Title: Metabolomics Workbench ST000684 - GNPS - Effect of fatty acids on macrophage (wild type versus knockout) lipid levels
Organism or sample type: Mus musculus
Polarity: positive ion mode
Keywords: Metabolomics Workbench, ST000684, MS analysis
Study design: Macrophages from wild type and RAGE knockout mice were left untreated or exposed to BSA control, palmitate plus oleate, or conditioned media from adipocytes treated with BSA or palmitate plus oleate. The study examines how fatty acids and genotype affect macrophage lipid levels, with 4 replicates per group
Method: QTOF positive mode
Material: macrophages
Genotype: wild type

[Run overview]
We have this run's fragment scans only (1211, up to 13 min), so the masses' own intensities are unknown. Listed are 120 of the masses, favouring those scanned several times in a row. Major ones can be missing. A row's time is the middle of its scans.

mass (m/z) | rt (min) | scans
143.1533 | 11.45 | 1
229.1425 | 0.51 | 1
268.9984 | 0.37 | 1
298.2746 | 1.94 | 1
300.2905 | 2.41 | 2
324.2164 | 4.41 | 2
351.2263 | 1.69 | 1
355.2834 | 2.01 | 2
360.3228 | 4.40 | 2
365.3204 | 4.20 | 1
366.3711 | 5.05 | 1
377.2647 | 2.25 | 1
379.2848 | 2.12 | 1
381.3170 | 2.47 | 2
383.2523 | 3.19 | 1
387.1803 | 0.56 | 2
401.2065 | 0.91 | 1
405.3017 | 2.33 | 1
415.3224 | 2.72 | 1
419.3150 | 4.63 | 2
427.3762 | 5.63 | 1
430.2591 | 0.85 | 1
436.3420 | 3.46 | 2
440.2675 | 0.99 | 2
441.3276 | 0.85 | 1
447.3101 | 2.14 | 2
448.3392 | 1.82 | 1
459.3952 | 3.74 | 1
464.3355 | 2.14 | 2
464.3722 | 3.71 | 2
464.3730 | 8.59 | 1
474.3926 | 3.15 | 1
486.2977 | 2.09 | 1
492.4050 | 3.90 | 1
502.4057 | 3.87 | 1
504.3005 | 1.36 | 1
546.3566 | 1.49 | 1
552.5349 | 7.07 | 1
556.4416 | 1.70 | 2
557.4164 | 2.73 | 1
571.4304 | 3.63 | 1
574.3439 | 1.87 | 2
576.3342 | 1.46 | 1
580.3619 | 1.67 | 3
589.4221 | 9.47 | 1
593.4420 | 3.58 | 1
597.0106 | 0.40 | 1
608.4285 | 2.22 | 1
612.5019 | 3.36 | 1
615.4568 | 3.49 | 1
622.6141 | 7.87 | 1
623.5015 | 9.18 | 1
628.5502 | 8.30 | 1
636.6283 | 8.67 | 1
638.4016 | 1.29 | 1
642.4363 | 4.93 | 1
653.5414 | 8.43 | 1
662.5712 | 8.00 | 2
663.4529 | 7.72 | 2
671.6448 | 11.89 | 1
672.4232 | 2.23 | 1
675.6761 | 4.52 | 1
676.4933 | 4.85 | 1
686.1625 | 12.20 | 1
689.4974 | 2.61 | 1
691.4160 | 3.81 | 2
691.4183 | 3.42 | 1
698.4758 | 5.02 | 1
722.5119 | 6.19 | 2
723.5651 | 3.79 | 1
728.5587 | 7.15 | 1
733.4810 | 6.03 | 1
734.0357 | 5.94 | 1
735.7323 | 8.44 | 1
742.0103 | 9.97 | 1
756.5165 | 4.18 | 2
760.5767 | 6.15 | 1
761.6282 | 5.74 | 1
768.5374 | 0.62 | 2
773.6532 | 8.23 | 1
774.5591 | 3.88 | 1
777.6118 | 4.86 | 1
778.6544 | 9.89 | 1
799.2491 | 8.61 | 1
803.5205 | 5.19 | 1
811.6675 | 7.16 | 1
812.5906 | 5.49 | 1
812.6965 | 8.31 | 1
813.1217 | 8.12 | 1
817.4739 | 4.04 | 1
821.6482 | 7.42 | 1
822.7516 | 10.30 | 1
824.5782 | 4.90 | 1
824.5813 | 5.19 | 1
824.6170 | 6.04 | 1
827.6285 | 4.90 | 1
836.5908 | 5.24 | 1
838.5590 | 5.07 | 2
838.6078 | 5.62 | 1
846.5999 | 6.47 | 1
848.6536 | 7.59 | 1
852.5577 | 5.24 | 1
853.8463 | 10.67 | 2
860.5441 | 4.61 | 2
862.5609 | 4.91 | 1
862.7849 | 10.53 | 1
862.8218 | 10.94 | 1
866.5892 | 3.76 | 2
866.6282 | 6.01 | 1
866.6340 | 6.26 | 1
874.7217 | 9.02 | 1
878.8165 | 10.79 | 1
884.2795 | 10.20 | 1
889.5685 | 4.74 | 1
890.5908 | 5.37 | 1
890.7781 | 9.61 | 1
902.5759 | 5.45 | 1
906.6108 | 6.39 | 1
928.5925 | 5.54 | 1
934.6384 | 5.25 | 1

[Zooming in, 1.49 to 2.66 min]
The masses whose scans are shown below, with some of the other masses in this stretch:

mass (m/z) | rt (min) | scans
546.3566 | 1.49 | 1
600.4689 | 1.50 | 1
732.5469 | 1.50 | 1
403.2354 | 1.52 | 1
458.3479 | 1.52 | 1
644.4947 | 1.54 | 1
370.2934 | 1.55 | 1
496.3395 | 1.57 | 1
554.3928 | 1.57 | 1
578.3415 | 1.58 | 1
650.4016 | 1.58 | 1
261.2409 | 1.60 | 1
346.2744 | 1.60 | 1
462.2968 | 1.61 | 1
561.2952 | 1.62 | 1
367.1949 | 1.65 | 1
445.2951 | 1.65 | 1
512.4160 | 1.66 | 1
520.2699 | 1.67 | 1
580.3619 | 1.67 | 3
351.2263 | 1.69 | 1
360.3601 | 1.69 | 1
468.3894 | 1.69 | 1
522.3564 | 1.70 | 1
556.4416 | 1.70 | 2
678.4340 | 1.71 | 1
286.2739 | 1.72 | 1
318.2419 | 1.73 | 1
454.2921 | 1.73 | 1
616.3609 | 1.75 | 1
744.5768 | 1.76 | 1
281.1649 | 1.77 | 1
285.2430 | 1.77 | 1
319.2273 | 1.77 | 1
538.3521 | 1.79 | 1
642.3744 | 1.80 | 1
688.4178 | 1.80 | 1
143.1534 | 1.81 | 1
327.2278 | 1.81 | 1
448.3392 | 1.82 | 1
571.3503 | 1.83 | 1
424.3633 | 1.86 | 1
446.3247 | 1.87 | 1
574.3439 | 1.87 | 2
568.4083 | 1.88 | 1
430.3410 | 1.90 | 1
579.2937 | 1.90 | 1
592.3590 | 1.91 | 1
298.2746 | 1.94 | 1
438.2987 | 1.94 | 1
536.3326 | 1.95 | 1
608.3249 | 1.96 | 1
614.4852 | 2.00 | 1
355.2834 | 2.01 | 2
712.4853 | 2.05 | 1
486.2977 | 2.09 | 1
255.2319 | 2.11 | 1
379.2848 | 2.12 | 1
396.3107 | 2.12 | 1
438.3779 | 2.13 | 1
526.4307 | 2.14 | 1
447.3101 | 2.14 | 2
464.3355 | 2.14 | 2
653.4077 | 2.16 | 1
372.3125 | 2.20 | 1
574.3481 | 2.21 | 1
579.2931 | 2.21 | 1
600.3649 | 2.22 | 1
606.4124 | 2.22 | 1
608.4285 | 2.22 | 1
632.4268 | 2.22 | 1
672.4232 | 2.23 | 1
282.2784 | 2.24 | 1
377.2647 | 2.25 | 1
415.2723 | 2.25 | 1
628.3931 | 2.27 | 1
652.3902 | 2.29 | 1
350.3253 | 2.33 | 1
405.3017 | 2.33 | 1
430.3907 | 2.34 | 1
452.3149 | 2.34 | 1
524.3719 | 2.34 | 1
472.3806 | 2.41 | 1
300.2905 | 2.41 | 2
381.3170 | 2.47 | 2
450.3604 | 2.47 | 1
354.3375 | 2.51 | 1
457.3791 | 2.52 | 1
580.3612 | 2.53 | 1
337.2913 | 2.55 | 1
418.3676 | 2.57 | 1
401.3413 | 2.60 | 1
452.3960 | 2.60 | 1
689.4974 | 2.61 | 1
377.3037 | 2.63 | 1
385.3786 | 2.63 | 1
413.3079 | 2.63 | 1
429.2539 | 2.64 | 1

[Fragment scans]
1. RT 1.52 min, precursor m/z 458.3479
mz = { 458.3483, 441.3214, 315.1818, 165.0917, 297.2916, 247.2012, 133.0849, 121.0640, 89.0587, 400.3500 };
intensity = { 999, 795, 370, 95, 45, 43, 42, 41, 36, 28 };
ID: Ion C25H48NO6+, likely [M+NH4]+ of C25H44O6; structure open. Estimated probability 0.97. Likely class: Benzene and substituted derivatives.
Structure candidates for C25H44O6 [M+NH4]+, most likely first: 0.50 CCCCCCC(C)(C)c1ccc(OCCOCCOCCOCCOCCO)cc1; 0.06 CCCCCCCCCc1ccc(OCCOCCOCCOCCOCCO)cc1; 0.04 CCC(C)CCC(CC)c1ccc(OCCOCCOCCOCCOCCO)cc1; 0.04 CCCCCC(C)(CC)c1ccc(OCCOCCOCCOCCOCCO)cc1; 0.36 none of these
Assigned peaks: 458.3483: precursor; 441.3214: C25H45O6+ (loss of NH3); 315.1818: C16H27O6+; 165.0917: C10H13O2+; 121.0640: C8H9O+

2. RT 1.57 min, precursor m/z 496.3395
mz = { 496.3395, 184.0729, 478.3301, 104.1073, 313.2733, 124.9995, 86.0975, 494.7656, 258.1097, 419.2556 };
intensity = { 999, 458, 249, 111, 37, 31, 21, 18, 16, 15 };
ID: LPC 16:0, C24H50NO7P, [M+H]+; lysophosphatidylcholine by its class-specific fragments.
Assigned peaks: 496.3395: precursor; 478.3301: C24H49NO6P+ (loss of H2O); 313.2733: C19H37O3+; 184.0729: C5H15NO4P+; 124.9995: C2H6O4P+; 104.1073: C5H14NO+

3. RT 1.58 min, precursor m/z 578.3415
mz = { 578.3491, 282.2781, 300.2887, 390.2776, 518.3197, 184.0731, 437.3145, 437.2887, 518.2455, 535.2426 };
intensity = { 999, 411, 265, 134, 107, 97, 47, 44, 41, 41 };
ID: Neutral losses: C2H4O2 to 518.3197. Candidate ion formulas, none certain: C26H54NNaO9P+ 0.18.

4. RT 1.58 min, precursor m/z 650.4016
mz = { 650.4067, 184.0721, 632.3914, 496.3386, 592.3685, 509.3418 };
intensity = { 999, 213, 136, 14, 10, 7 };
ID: Ion C32H61NO10P+, likely [M+H]+ of C32H60NO10P; structure open. Estimated probability 0.84. Likely class: Glycerophospholipids.
Assigned peaks: 650.4067: precursor; 632.3914: C32H59NO9P+ (loss of H2O); 184.0721: C5H15NO4P+

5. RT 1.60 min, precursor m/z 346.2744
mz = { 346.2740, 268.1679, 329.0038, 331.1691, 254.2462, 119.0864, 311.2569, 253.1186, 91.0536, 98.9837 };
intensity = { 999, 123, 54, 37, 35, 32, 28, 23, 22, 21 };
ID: Tentative composition C22H36NO2+.

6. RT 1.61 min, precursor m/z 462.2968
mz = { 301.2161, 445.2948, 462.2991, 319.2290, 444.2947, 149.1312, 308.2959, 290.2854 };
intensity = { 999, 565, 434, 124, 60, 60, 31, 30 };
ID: Tentative composition C23H45NO6P+. This ion alone may not settle the call. Estimated probability 0.57.
Assigned peaks: 462.2991: precursor; 301.2161: C20H29O2+

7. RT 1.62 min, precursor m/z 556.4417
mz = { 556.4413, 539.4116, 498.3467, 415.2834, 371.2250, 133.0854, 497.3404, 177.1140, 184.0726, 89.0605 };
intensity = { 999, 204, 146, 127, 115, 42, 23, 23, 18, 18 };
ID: [M+NH4]+ of C28H58O9; probably Octaethylene glycol monododecyl ether, CCCCCCCCCCCCOCCOCCOCCOCCOCCOCCOCCOCCO or a near isomer. Estimated probability 0.72. Likely class: Organooxygen compounds.
Assigned peaks: 556.4413: precursor; 539.4116: C28H59O9+ (loss of NH3); 371.2250: C16H35O9+; 177.1140: C11H15NO+•; 133.0854: C6H13O3+; 89.0605: C4H9O2+

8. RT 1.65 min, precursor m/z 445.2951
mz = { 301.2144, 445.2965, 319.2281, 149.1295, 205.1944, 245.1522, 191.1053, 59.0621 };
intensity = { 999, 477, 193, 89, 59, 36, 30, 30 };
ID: Tentative composition C27H41O5+. Estimated probability 0.57.
Assigned peaks: 445.2965: precursor; 319.2281: C20H31O3+; 301.2144: C20H29O2+; 205.1944: C15H25+

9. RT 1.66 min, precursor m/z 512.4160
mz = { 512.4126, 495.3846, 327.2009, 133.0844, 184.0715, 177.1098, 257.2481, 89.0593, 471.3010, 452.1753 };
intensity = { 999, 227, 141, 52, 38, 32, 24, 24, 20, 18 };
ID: Tentative composition C26H58NO8+. This scan alone may not settle the call.

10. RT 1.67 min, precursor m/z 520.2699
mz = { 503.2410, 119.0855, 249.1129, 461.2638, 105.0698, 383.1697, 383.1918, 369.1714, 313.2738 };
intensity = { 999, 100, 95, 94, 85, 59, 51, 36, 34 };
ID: Tentative composition C31H38NO6+. Estimated probability 0.58.
Assigned peaks: 503.2410: C31H35O6+ (loss of NH3); 249.1129: C14H17O4+; 119.0855: C9H11+; 105.0698: C8H9+

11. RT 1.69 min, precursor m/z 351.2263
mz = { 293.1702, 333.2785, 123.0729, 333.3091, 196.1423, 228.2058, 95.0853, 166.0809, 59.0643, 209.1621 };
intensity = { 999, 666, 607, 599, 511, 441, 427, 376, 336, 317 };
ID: By mass alone: 95.0853 C7H11+.

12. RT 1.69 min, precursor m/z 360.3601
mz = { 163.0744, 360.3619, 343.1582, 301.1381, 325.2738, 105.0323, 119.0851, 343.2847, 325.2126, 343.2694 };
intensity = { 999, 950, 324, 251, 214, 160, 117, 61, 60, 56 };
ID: Tentative composition C25H46N+. This scan alone may not settle the call. Much of the strong signal is not assigned to this ion.

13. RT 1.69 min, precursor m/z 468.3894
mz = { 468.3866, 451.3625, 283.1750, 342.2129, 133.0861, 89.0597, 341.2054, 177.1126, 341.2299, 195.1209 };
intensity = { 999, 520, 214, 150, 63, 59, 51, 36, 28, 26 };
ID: Ion C24H54NO7+, likely [M+NH4]+ of C24H50O7; structure open. Estimated probability 0.93. Likely class: Organooxygen compounds.
Structure candidates for C24H50O7 [M+NH4]+, most likely first: 0.34 Hexaethylene glycol monododecyl ether, CCCCCCCCCCCCOCCOCCOCCOCCOCCOCCO; 0.04 CCCCCCCCCCC(C)OCCOCCOCCOCCOCCOCCO (in silico); 0.03 CCCCCCCC(CCCC)OCCOCCOCCOCCOCCOCCO; 0.59 none of these
Assigned peaks: 468.3866: precursor; 451.3625: C24H51O7+ (loss of NH3); 283.1750: C12H27O7+

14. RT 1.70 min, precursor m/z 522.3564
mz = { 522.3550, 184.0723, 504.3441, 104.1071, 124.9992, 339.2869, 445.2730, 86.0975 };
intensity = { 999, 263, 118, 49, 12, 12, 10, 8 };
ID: [M+H]+ of LPC 18:1, C26H52NO7P (rule-based lipid annotation).
Assigned peaks: 522.3550: precursor; 504.3441: C26H51NO6P+ (loss of H2O); 339.2869: C21H39O3+; 184.0723: C5H15NO4P+; 124.9992: C2H6O4P+; 104.1071: C5H14NO+

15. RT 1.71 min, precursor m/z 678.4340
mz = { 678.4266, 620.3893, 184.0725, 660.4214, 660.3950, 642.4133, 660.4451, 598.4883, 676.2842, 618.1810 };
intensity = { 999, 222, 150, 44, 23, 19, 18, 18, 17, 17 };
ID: Neutral losses: H2O to 660.4214. Candidate ion formulas, none certain: C34H65NO10P+ 0.63. The first would be C34H64NO10P as [M+H]+. Under C34H65NO10P+: assigned product ions: 660.4214 C34H63NO9P+, 642.4133 C34H61NO8P+, 620.3893 C31H59NO9P+, 184.0725 C5H15NO4P+.

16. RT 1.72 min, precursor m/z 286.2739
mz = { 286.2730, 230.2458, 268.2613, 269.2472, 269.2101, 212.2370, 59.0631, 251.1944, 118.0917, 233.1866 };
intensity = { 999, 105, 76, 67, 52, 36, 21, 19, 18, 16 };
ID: The ion is C17H36NO2+.

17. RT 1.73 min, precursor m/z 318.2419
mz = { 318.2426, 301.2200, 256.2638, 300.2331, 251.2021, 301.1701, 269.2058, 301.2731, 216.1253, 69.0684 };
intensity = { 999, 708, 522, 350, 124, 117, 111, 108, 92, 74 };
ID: The ion is C20H32NO2+.

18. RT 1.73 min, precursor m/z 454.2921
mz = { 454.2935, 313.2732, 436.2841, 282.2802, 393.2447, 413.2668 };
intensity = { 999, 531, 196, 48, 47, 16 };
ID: lysophosphatidylethanolamine; LPE 16:0; C21H44NO7P; [M+H]+.
Assigned peaks: 454.2935: precursor; 436.2841: C21H43NO6P+ (loss of H2O); 313.2732: C19H37O3+; 282.2802: C18H36NO+

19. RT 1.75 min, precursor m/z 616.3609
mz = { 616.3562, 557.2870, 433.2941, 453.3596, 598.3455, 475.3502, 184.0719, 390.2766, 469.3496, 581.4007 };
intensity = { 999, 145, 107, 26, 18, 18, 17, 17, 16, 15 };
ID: Tentatively the lipid PC 21:1;O (C29H56NO9P, [M+Na]+). Estimated probability 0.51.
Assigned peaks: 616.3562: precursor; 598.3455: C29H54NNaO8P+ (loss of H2O); 557.2870: C26H47NaO9P+ (loss of C3H9N); 475.3502: C24H53NaO5P+; 453.3596: C27H49O5+; 390.2766: C20H41NO4P+

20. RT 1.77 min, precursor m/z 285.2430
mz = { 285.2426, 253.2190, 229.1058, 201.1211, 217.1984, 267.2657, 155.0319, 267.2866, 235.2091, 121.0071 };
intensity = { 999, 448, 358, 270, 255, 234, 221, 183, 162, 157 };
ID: Tentative composition C17H33O3+. This scan alone may not settle the call.

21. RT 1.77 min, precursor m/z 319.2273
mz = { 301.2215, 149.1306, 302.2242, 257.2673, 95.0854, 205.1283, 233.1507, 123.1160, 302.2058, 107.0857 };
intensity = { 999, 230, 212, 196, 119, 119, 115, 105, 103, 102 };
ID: By mass alone: 123.1160 C9H15+, 107.0857 C8H11+, 95.0854 C7H11+.

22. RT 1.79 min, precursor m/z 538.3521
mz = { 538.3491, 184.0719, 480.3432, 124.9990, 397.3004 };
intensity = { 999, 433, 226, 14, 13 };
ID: Tentative composition C26H53NO8P+. This scan alone may not settle the call. Estimated probability 0.61.
Assigned peaks: 538.3491: precursor; 480.3432: C24H51NO6P+ (loss of C2H2O2)

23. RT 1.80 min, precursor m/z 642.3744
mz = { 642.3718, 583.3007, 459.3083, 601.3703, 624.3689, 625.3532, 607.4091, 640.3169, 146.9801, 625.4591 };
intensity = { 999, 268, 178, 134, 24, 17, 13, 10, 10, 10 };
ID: Tentative composition C31H58NNaO9P+.
Assigned peaks: 642.3718: precursor; 583.3007: C28H49NaO9P+ (loss of C3H9N)

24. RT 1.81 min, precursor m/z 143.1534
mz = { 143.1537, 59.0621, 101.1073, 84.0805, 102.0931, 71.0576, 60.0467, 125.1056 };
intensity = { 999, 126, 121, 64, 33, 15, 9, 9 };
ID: Ion C8H19N2+, likely [M+H]+ of C8H18N2; structure open. Estimated probability 0.87. Likely class: Organonitrogen compounds.
Structure candidates for C8H18N2 [M+H]+, most likely first: 0.06 N,N'-di(propan-2-yl)ethene-1,2-diamine, CC(C)NC=CNC(C)C; 0.06 N,N'-di(propan-2-yl)ethanimidamide, CC(=NC(C)C)NC(C)C; 0.88 none of these
Assigned peaks: 143.1537: precursor; 101.1073: C5H13N2+ (loss of C3H6); 84.0805: C5H10N+ (loss of C3H9N)

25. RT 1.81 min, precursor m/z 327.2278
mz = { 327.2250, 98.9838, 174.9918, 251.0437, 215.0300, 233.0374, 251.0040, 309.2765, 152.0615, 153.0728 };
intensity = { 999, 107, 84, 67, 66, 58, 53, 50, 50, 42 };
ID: Not annotated.

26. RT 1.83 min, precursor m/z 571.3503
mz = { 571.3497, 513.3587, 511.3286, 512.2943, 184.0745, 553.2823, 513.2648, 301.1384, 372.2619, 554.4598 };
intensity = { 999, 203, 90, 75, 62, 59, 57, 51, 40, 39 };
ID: Tentative composition C29H52N2O7P+. This ion alone may not settle the call.

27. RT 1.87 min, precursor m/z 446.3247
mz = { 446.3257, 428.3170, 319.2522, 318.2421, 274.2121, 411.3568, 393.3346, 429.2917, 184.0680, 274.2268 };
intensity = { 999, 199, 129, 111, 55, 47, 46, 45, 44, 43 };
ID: Tentative composition C27H44NO4+. Estimated probability 0.56.
Assigned peaks: 446.3257: precursor; 428.3170: C27H42NO3+ (loss of H2O); 319.2522: C20H33NO2+•; 318.2421: C20H32NO2+

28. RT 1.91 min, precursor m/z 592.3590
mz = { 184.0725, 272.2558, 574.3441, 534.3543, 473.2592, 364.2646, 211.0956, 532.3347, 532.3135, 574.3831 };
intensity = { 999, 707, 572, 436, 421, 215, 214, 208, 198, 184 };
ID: Tentative composition C29H55NO9P+.

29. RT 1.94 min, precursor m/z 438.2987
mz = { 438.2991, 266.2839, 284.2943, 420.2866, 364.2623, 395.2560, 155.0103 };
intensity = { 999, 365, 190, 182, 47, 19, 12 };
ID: LPE O-16:1, C21H44NO6P, [M+H]+ (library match). Class: ether lysophosphatidylethanolamine.
Assigned peaks: 438.2991: precursor; 420.2866: C21H43NO5P+ (loss of H2O); 364.2623: C18H39NO4P+ (loss of C3H6O2); 284.2943: C18H38NO+; 266.2839: C18H36N+; 155.0103: C3H8O5P+

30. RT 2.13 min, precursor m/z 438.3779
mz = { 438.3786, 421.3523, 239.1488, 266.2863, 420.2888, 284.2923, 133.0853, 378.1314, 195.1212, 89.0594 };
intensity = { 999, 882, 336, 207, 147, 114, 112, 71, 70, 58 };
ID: Ion C23H52NO6+, likely [M+NH4]+ of C23H48O6; structure open. Estimated probability 0.95. Likely class: Organooxygen compounds.
Assigned peaks: 438.3786: precursor; 421.3523: C23H49O6+ (loss of NH3); 239.1488: C10H23O6+; 195.1212: C8H19O5+

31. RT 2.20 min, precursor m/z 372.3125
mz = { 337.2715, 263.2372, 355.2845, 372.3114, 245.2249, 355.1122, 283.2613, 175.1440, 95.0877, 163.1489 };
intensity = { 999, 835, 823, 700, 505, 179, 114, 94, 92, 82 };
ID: [M+NH4]+ of MG 18:2, C21H38O4. Estimated probability 0.95.
Assigned peaks: 372.3114: precursor; 355.2845: C21H39O4+ (loss of NH3); 337.2715: C21H37O3+ (loss of H2O + NH3); 283.2613: C18H35O2+ (loss of C3H7NO2); 263.2372: C18H31O+; 245.2249: C18H29+; 163.1489: C12H19+

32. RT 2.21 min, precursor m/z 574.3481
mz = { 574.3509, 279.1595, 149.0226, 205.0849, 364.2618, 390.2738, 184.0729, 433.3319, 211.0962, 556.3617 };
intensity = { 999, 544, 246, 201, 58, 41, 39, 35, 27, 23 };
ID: Candidate ion formulas, none certain: C29H53NO8P+ 0.62; C31H48N3O7+ 0.13. The first would be C29H52NO8P as [M+H]+. Under C29H53NO8P+: peaks explained: 433.3319 C27H45O4+, 364.2618 C18H39NO4P+, 279.1595 C16H23O4+, 211.0962 C11H15O4+, 205.0849 C12H13O3+, 184.0729 C5H15NO4P+, 149.0226 C8H5O3+.

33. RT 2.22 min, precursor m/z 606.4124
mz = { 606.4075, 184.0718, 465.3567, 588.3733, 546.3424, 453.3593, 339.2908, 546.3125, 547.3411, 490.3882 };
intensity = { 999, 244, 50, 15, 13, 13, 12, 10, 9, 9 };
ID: Candidate ion formulas, none certain: C33H56N3O7+ 0.15.

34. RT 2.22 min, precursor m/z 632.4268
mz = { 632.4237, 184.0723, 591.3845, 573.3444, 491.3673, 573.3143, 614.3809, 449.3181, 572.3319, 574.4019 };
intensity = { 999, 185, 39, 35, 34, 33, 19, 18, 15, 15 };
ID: The ion is C33H63NO8P+. Estimated probability 0.98. Likely class: Glycerophospholipids.
Assigned peaks: 632.4237: precursor; 491.3673: C30H52O3P+; 184.0723: C5H15NO4P+

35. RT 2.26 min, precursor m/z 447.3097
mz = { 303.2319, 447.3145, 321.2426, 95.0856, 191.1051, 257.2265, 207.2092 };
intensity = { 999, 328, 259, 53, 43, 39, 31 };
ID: Tentatively CC(C)CCCC(C)C1CCC2C(=CC(=O)OC3(C)CCC(O)CC3=O)C(=O)CCC21C (C27H42O5, [M+H]+). Estimated probability 0.68.
Structure candidates for C27H42O5 [M+H]+, most likely first: 0.68 CC(C)CCCC(C)C1CCC2C(=CC(=O)OC3(C)CCC(O)CC3=O)C(=O)CCC21C; 0.32 none of these
Assigned peaks: 447.3145: precursor; 321.2426: C20H33O3+; 303.2319: C20H31O2+; 95.0856: C7H11+

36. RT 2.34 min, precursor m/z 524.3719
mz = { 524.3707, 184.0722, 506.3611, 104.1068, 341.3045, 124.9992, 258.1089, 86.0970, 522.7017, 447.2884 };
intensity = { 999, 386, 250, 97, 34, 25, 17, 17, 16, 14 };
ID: Lipid: LPC 18:0 (C26H54NO7P, [M+H]+).
Assigned peaks: 524.3707: precursor; 506.3611: C26H53NO6P+ (loss of H2O); 341.3045: C21H41O3+; 258.1089: C8H21NO6P+; 184.0722: C5H15NO4P+; 124.9992: C2H6O4P+; 104.1068: C5H14NO+; 86.0970: C5H12N+

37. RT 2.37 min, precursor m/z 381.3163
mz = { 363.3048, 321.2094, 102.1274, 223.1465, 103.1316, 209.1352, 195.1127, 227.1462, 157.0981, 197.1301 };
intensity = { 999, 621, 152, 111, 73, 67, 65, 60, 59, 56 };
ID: Neutral losses: H2O to 363.3048. By mass alone: 102.1274 C6H16N+.

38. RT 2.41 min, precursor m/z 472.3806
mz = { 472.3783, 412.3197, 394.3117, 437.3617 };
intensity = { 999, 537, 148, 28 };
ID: Candidate ion formulas, none certain: C30H50NO3+ 0.40.

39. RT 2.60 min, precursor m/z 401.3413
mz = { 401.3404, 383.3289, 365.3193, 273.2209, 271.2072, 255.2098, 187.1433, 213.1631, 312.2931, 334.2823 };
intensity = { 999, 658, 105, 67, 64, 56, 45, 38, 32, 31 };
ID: The ion is C27H45O2+. Estimated probability 1.00. Likely class: Steroids and steroid derivatives.
Assigned peaks: 401.3404: precursor; 383.3289: C27H43O+ (loss of H2O); 365.3193: C27H41+ (loss of 2 H2O); 273.2209: C19H29O+; 255.2098: C19H27+; 213.1631: C16H21+

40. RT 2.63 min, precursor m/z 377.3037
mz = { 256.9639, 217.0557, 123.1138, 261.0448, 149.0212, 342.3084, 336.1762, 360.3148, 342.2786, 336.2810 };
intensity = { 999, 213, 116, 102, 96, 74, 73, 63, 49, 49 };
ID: Tentative composition C22H42NaO3+. This ion alone may not settle the call.

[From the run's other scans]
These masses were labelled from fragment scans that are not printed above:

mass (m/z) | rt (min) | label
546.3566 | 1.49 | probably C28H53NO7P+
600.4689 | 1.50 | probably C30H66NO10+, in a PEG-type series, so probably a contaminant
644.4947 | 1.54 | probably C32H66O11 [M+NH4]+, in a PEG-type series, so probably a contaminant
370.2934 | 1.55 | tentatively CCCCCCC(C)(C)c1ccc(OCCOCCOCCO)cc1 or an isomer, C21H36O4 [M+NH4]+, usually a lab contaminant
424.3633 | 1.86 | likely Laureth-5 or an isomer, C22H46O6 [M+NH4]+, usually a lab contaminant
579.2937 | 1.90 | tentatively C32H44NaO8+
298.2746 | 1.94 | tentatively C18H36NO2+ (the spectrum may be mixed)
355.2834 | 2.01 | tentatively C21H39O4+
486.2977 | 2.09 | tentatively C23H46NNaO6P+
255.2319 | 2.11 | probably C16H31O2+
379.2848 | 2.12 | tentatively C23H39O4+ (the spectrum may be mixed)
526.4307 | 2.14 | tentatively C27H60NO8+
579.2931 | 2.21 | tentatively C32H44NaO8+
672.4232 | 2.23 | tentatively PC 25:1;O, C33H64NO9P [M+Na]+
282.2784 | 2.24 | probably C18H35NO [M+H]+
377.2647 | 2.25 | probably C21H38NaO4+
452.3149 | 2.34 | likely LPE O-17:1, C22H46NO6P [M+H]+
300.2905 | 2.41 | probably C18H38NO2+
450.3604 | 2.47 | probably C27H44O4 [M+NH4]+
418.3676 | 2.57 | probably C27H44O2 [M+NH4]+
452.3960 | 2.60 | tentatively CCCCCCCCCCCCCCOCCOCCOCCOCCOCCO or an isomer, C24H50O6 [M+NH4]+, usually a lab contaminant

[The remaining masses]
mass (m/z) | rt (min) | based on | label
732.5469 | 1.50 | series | likely an ethoxylated polymer, in a series with steps of C2H4O
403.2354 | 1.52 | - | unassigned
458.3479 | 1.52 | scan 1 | probably C25H44O6 [M+NH4]+
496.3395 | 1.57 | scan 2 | LPC 16:0, C24H50NO7P [M+H]+
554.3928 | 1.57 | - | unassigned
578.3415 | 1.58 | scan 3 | unassigned
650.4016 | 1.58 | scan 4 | probably C32H60NO10P [M+H]+
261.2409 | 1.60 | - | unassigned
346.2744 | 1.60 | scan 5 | tentatively C22H36NO2+
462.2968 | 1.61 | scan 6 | tentatively C23H45NO6P+
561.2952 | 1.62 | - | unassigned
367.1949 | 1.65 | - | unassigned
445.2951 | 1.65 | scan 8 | tentatively C27H41O5+
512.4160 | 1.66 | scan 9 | tentatively C26H58NO8+, in a PEG-type series, so probably a contaminant
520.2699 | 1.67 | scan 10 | tentatively C31H38NO6+
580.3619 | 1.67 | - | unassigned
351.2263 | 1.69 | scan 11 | unassigned
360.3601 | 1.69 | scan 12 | tentatively C25H46N+ (the spectrum may be mixed)
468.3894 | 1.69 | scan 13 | probably C24H50O7 [M+NH4]+, in a PEG-type series, so probably a contaminant
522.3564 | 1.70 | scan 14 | LPC 18:1, C26H52NO7P [M+H]+
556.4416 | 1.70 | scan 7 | likely Octaethylene glycol monododecyl ether or an isomer, C28H58O9 [M+NH4]+, usually a lab contaminant
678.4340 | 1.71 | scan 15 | unassigned
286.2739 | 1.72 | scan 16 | probably C17H36NO2+
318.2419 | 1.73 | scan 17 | probably C20H32NO2+
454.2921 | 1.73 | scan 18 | LPE 16:0, C21H44NO7P [M+H]+
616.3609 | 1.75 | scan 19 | tentatively PC 21:1;O, C29H56NO9P [M+Na]+
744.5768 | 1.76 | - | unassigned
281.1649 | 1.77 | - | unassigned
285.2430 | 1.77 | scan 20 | tentatively C17H33O3+
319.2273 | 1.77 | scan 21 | unassigned
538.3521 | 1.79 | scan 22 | tentatively C26H53NO8P+
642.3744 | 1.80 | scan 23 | tentatively C31H58NNaO9P+
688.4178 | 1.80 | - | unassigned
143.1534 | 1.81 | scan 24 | probably C8H18N2 [M+H]+
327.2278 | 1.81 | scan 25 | unassigned
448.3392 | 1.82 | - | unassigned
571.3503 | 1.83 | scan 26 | tentatively C29H52N2O7P+
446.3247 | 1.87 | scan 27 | tentatively C27H44NO4+
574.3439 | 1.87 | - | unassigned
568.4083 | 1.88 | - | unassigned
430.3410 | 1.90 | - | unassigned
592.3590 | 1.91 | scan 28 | tentatively C29H55NO9P+
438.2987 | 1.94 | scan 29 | putatively LPE O-16:1, C21H44NO6P [M+H]+
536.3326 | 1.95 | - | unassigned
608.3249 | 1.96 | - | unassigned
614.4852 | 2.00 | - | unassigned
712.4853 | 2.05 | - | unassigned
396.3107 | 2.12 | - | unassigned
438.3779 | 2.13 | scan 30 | probably C23H48O6 [M+NH4]+
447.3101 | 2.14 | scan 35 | tentatively CC(C)CCCC(C)C1CCC2C(=CC(=O)OC3(C)CCC(O)CC3=O)C(=O)CCC21C, C27H42O5 [M+H]+
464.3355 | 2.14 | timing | probably [M+NH4]+ of the molecule that gives 447.3101 (C27H42O5)
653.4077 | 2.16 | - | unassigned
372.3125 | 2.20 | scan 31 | MG 18:2, C21H38O4 [M+NH4]+
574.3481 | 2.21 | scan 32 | unassigned
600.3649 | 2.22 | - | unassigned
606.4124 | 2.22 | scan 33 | unassigned
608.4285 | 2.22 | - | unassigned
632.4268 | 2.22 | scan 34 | C33H63NO8P+
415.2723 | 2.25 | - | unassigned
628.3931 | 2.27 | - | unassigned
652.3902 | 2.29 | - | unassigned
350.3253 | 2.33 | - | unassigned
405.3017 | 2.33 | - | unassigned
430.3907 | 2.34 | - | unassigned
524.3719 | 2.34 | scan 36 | LPC 18:0, C26H54NO7P [M+H]+
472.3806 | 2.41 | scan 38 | unassigned
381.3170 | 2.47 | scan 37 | unassigned
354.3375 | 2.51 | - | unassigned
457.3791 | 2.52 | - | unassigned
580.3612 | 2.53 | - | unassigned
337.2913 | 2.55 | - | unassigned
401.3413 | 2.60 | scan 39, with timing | probably [M+H]+ of the molecule that gives 418.3676 (C27H44O2)
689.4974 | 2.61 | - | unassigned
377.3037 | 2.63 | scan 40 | tentatively C22H42NaO3+
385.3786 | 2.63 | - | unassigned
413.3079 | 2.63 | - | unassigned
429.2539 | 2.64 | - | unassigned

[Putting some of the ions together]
- At 2.14 min, 2 masses probably come from one molecule, tentatively CC(C)CCCC(C)C1CCC2C(=CC(=O)OC3(C)CCC(O)CC3=O)C(=O)CCC21C (C27H42O5): 447.3101 [M+H]+ and 464.3355 [M+NH4]+.
- At 2.57 min, 2 masses probably come from one molecule, C27H44O2: 418.3676 [M+NH4]+ and 401.3413 [M+H]+.